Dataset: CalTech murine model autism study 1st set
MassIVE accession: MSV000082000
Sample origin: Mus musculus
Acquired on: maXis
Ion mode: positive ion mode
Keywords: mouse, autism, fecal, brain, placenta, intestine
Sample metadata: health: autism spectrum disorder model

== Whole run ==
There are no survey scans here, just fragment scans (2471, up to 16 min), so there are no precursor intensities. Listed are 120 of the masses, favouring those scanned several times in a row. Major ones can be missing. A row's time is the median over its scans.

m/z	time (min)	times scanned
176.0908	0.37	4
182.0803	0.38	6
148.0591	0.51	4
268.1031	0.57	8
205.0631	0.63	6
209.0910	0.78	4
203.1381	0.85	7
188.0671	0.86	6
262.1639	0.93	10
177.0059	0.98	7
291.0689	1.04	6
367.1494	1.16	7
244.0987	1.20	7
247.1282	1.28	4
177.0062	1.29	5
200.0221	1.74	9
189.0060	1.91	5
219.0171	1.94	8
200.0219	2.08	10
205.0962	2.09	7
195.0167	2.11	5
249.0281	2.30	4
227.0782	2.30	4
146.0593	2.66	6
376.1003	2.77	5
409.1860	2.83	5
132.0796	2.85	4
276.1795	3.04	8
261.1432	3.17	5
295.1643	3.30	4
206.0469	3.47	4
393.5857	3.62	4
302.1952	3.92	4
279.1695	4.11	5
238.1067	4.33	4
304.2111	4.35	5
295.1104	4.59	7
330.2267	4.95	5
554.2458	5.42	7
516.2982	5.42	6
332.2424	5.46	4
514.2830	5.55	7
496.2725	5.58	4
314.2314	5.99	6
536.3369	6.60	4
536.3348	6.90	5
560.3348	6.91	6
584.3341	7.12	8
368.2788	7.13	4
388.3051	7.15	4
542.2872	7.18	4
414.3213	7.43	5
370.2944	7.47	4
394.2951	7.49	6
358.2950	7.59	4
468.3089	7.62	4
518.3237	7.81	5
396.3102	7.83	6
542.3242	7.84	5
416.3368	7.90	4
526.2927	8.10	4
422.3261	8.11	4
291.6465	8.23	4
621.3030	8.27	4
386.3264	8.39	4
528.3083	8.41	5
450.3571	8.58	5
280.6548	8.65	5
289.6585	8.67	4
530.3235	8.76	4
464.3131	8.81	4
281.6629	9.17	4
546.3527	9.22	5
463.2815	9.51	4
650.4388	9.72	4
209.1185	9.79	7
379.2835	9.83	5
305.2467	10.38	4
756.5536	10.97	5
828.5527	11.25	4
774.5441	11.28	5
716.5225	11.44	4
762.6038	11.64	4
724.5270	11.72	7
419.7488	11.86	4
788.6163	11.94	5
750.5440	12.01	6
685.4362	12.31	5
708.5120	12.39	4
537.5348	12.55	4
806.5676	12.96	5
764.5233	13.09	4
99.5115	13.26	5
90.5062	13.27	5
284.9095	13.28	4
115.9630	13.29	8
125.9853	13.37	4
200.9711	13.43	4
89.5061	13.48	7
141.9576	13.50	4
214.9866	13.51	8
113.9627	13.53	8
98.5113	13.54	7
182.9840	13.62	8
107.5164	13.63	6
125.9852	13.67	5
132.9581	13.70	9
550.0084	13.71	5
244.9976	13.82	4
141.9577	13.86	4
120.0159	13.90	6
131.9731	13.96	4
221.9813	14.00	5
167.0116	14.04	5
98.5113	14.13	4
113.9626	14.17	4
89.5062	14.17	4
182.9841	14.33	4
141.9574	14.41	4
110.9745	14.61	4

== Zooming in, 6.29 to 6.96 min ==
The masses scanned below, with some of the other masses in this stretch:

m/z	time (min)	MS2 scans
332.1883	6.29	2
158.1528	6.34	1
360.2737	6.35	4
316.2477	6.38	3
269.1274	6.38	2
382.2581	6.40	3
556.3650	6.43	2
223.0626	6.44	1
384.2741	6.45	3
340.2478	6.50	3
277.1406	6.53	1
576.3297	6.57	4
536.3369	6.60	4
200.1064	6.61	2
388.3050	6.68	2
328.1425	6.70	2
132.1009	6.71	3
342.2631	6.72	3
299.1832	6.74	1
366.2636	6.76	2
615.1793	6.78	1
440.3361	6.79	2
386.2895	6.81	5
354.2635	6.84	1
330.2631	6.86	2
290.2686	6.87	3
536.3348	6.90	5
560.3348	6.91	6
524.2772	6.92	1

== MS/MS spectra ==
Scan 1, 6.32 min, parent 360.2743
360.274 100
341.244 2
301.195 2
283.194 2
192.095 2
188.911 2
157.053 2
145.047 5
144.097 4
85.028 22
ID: Best ion formula, uncertain: C19H38NO5+. Estimated probability 0.85. Likely class: Fatty Acyls.
Fragment ions: 85.028: C4H5O2+ | 360.274: C19H38NO5+ precursor

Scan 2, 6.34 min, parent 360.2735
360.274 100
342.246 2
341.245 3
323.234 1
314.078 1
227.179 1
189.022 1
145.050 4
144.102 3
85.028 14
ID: CAR 12:0;O, C19H37NO5, [M+H]+; acylcarnitine by its class-specific fragments.
Fragment ions: 85.028: C4H5O2+ | 144.102: C7H14NO2+ | 227.179: C17H23+ | 360.274: C19H38NO5+ precursor

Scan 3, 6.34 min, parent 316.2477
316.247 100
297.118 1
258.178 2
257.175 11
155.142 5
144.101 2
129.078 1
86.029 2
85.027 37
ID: acylcarnitine; CAR 10:0; C17H33NO4; [M+H]+.
Fragment ions: 85.027: C4H5O2+ | 144.101: C7H14NO2+ | 155.142: C10H19O+ | 257.175: C14H25O4+ loss of C3H9N | 316.247: C17H34NO4+ precursor

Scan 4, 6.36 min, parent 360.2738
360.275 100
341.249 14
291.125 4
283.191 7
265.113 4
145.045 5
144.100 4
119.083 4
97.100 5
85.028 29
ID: acylcarnitine; CAR 12:0;O; C19H37NO5; [M+H]+.
Fragment ions: 85.028: C4H5O2+ | 97.100: C7H13+ | 144.100: C7H14NO2+ | 360.275: C19H38NO5+ precursor

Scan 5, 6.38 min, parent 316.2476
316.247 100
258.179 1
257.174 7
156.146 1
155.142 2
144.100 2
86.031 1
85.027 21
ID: [M+H]+ of CAR 10:0, C17H33NO4 (rule-based lipid annotation).
Fragment ions: 85.027: C4H5O2+ | 144.100: C7H14NO2+ | 155.142: C10H19O+ | 257.174: C14H25O4+ loss of C3H9N | 316.247: C17H34NO4+ precursor

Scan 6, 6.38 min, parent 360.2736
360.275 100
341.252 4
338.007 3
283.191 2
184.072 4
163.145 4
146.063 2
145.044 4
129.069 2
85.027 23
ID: Level 3: CAR 12:0;O | C19H37NO5 | [M+H]+.
Fragment ions: 85.027: C4H5O2+ | 129.069: C10H9+ | 360.275: C19H38NO5+ precursor

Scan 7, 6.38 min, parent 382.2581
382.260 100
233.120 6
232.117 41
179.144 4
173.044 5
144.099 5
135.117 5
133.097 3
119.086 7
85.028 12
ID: Comes out with scan 2, and together they fit one molecule, C19H37NO5, as [M+H]+ there and [M+Na]+ here. Without that clue: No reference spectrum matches. No formula scored well. By mass alone: 85.028 C4H5O2+.

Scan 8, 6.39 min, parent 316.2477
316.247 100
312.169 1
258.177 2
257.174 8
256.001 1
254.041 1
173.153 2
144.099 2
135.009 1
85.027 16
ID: Composition C17H34NO4+; not identified further. Estimated probability 1.00. Likely class: Fatty Acyls.
Fragment ions: 85.027: C4H5O2+ | 173.153: C10H21O2+ | 257.174: C14H25O4+ loss of C3H9N | 316.247: C17H34NO4+ precursor

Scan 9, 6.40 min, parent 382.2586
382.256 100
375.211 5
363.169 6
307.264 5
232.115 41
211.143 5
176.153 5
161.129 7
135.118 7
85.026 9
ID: Elutes with scan 2, and together they fit one molecule, C19H37NO5, as [M+H]+ there and [M+Na]+ here. Without that clue: Best ion formula, uncertain: C21H36NO5+. A better scan would help confirm this.

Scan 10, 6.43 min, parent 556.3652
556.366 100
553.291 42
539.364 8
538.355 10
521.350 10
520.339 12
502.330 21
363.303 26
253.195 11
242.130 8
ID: Likely formula C30H53NO6S ([M+H]+, ion C30H54NO6S+). Estimated probability 0.91. Likely class: Steroids and steroid derivatives. A better scan would help confirm this.
Fragment ions: 242.130: C16H18O2+• | 253.195: C16H29S+ | 502.330: C30H48NO3S+ loss of 3 H2O | 520.339: C30H50NO4S+ loss of 2 H2O | 521.350: C30H51NO4S+• | 538.355: C30H52NO5S+ loss of H2O | 539.364: C30H53NO5S+• | 556.366: C30H54NO6S+ precursor

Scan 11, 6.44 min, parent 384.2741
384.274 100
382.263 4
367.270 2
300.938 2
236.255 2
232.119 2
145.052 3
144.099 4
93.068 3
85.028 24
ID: Best ion formula, uncertain: C21H38NO5+. Estimated probability 0.83. Likely class: Fatty Acyls.
Fragment ions: 85.028: C4H5O2+ | 93.068: C7H9+ | 145.052: C9H7NO+• | 384.274: C21H38NO5+ precursor

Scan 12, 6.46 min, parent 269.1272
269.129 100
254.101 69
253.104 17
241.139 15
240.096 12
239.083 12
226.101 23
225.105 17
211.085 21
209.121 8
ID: Best ion formula, uncertain: C16H17N2O2+.

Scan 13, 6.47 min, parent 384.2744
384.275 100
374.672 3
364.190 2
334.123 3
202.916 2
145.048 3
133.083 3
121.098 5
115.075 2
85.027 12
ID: Best ion formula, uncertain: C21H38NO5+.

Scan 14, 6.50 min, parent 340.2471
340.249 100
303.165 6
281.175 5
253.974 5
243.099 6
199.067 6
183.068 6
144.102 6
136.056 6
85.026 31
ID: Best ion formula, uncertain: C19H34NO4+. A better scan would help confirm this.

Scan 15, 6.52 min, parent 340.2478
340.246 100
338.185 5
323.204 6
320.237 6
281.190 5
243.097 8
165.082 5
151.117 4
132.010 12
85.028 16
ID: Best ion formula, uncertain: C19H34NO4+.

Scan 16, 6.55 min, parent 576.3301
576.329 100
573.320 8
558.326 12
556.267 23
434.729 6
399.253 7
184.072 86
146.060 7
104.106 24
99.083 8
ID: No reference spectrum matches. No formula scored well. By mass alone: 104.106 C5H14NO+.

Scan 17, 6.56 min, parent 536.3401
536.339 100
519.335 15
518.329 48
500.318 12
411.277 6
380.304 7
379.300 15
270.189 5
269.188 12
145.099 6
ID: Best ion formula, uncertain: C30H50NO5S+. Estimated probability 0.59.
Fragment ions: 269.188: C19H25O+ | 379.300: C24H43OS+ | 411.277: C23H41NO3S+• | 500.318: C30H46NO3S+ loss of 2 H2O | 518.329: C30H48NO4S+ loss of H2O | 536.339: C30H50NO5S+ precursor

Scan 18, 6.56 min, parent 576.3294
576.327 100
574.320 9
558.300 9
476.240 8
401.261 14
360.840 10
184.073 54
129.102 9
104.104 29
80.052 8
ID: Best ion formula, uncertain: C28H51NO9P+.

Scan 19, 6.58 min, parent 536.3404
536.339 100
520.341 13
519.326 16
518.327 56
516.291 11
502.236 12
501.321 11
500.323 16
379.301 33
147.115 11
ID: Best ion formula, uncertain: C30H50NO5S+. A better scan would help confirm this. Estimated probability 0.70.
Fragment ions: 147.115: C11H15+ | 379.301: C24H43OS+ | 501.321: C30H47NO3S+• | 518.327: C30H48NO4S+ loss of H2O | 536.339: C30H50NO5S+ precursor

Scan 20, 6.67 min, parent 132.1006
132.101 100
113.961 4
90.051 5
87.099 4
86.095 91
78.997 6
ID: Likely formula C6H13NO2 ([M+H]+, ion C6H14NO2+). Estimated probability 0.99. Likely class: Carboxylic acids and derivatives.
Fragment ions: 86.095: C5H12N+ loss of CH2O2 | 132.101: C6H14NO2+ precursor
Chance of each structure for C6H13NO2 [M+H]+: 2-(propylamino)propanoic acid, CCCNC(C)C(=O)O, p=5% | Leucine, CC(C)CC(N)C(=O)O, p=5% | other, p=90%

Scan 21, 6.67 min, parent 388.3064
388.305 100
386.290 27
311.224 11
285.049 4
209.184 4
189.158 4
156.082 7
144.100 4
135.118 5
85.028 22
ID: Lipid: CAR 14:0;O (C21H41NO5, [M+H]+).
Fragment ions: 85.028: C4H5O2+ | 144.100: C7H14NO2+ | 388.305: C21H42NO5+ precursor

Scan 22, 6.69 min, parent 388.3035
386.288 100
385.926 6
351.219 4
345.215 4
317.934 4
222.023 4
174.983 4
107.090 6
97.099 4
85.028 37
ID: Composition C21H42NO5+; not identified further. A better scan would help confirm this.

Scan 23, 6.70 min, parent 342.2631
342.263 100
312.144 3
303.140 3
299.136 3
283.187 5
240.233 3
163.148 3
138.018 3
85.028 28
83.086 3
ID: Best ion formula, uncertain: C19H36NO4+. Estimated probability 0.89. Likely class: Fatty Acyls.
Fragment ions: 83.086: C6H11+ | 85.028: C4H5O2+ | 283.187: C16H27O4+ loss of C3H9N | 342.263: C19H36NO4+ precursor

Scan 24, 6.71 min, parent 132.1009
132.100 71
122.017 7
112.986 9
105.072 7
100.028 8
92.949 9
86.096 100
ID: Likely formula C6H13NO2 ([M+H]+, ion C6H14NO2+). Estimated probability 0.96. Likely class: Carboxylic acids and derivatives.
Fragment ions: 86.096: C5H12N+ loss of CH2O2 | 132.100: C6H14NO2+ precursor
Chance of each structure for C6H13NO2 [M+H]+: Isoleucine, CCC(C)C(N)C(=O)O, p=20% | Leucine, CC(C)CC(N)C(=O)O, p=5% | other, p=75%

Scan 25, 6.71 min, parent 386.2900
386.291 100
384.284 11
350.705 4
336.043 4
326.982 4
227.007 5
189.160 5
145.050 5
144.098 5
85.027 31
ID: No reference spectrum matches. No formula scored well. By mass alone: 85.027 C4H5O2+.

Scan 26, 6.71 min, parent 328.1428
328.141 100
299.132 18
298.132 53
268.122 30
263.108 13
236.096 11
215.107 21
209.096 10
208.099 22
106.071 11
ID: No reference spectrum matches. No formula scored well. Neutral losses: CH2O to 298.132, C2H4O2 to 268.122.

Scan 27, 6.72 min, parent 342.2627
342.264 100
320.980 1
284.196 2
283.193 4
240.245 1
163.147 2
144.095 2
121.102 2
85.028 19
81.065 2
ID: Composition C19H36NO4+; not identified further. Estimated probability 0.95. Likely class: Fatty Acyls.
Fragment ions: 85.028: C4H5O2+ | 163.147: C12H19+ | 342.264: C19H36NO4+ precursor

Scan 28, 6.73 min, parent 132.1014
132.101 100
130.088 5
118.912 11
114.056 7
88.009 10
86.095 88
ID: Likely formula C6H13NO2 ([M+H]+, ion C6H14NO2+). Estimated probability 0.97. Likely class: Carboxylic acids and derivatives.
Fragment ions: 86.095: C5H12N+ loss of CH2O2 | 132.101: C6H14NO2+ precursor
Chance of each structure for C6H13NO2 [M+H]+: Isoleucine, CCC(C)C(N)C(=O)O, p=27% | Leucine, CC(C)CC(N)C(=O)O, p=4% | other, p=69%

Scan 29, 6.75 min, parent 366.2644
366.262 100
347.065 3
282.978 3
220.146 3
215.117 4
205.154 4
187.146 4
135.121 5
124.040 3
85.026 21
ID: Best ion formula, uncertain: C21H36NO4+. A better scan would help confirm this.

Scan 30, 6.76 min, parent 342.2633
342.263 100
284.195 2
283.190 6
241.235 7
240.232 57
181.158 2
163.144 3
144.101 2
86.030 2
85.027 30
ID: Level 3: CAR 12:1 | C19H35NO4 | [M+H]+.
Fragment ions: 85.027: C4H5O2+ | 240.232: C15H30NO+ | 283.190: C16H27O4+ loss of C3H9N | 342.263: C19H36NO4+ precursor

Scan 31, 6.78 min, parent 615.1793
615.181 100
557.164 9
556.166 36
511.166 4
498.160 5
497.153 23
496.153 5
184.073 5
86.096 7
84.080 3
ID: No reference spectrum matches. No formula scored well. By mass alone: 86.096 C5H12N+, 84.080 C5H10N+.

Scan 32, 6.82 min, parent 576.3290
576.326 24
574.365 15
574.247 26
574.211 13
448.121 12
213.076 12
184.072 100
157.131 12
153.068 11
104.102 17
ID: Best ion formula, uncertain: C28H51NO9P+.

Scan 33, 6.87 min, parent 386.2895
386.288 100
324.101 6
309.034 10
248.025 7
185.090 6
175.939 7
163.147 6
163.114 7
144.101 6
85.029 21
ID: Fragments are those of a acylcarnitine. Mass fits CAR 14:1;O, C21H39NO5, as [M+H]+.
Fragment ions: 85.029: C4H5O2+ | 144.101: C7H14NO2+ | 163.147: C12H19+ | 386.288: C21H40NO5+ precursor

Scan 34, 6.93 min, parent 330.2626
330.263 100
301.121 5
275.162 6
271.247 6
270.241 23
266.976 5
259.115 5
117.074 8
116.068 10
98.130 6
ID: Composition C18H36NO4+; not identified further.

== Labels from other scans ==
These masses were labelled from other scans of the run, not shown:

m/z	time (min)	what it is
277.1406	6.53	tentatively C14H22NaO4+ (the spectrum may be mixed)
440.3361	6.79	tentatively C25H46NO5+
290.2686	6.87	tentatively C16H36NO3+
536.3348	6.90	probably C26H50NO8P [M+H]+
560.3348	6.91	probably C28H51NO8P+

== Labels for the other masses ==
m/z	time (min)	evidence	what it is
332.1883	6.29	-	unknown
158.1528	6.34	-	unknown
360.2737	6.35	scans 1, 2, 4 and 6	CAR 12:0;O, C19H37NO5 [M+H]+
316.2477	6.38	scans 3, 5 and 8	CAR 10:0, C17H33NO4 [M+H]+
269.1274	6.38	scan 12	tentatively C16H17N2O2+
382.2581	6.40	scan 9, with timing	tentatively C21H36NO5+, though it may just be [M+Na]+ of the molecule that gives 360.2737 (CAR 12:0;O)
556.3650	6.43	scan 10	probably C30H53NO6S [M+H]+
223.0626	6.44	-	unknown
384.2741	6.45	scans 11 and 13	tentatively C21H38NO5+
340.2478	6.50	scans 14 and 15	tentatively C19H34NO4+
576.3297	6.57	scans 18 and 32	tentatively C28H51NO9P+
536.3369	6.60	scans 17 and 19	tentatively C30H50NO5S+
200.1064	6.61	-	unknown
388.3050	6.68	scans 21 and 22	CAR 14:0;O, C21H41NO5 [M+H]+
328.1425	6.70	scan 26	unknown
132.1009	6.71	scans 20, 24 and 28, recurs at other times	probably C6H13NO2 [M+H]+ (perhaps background, or a peak's tail)
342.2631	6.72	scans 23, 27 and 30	CAR 12:1, C19H35NO4 [M+H]+
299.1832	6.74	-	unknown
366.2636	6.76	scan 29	tentatively C21H36NO4+
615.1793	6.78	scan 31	unknown
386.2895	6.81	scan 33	CAR 14:1;O, C21H39NO5 [M+H]+
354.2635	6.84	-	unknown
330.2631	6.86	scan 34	probably C18H36NO4+
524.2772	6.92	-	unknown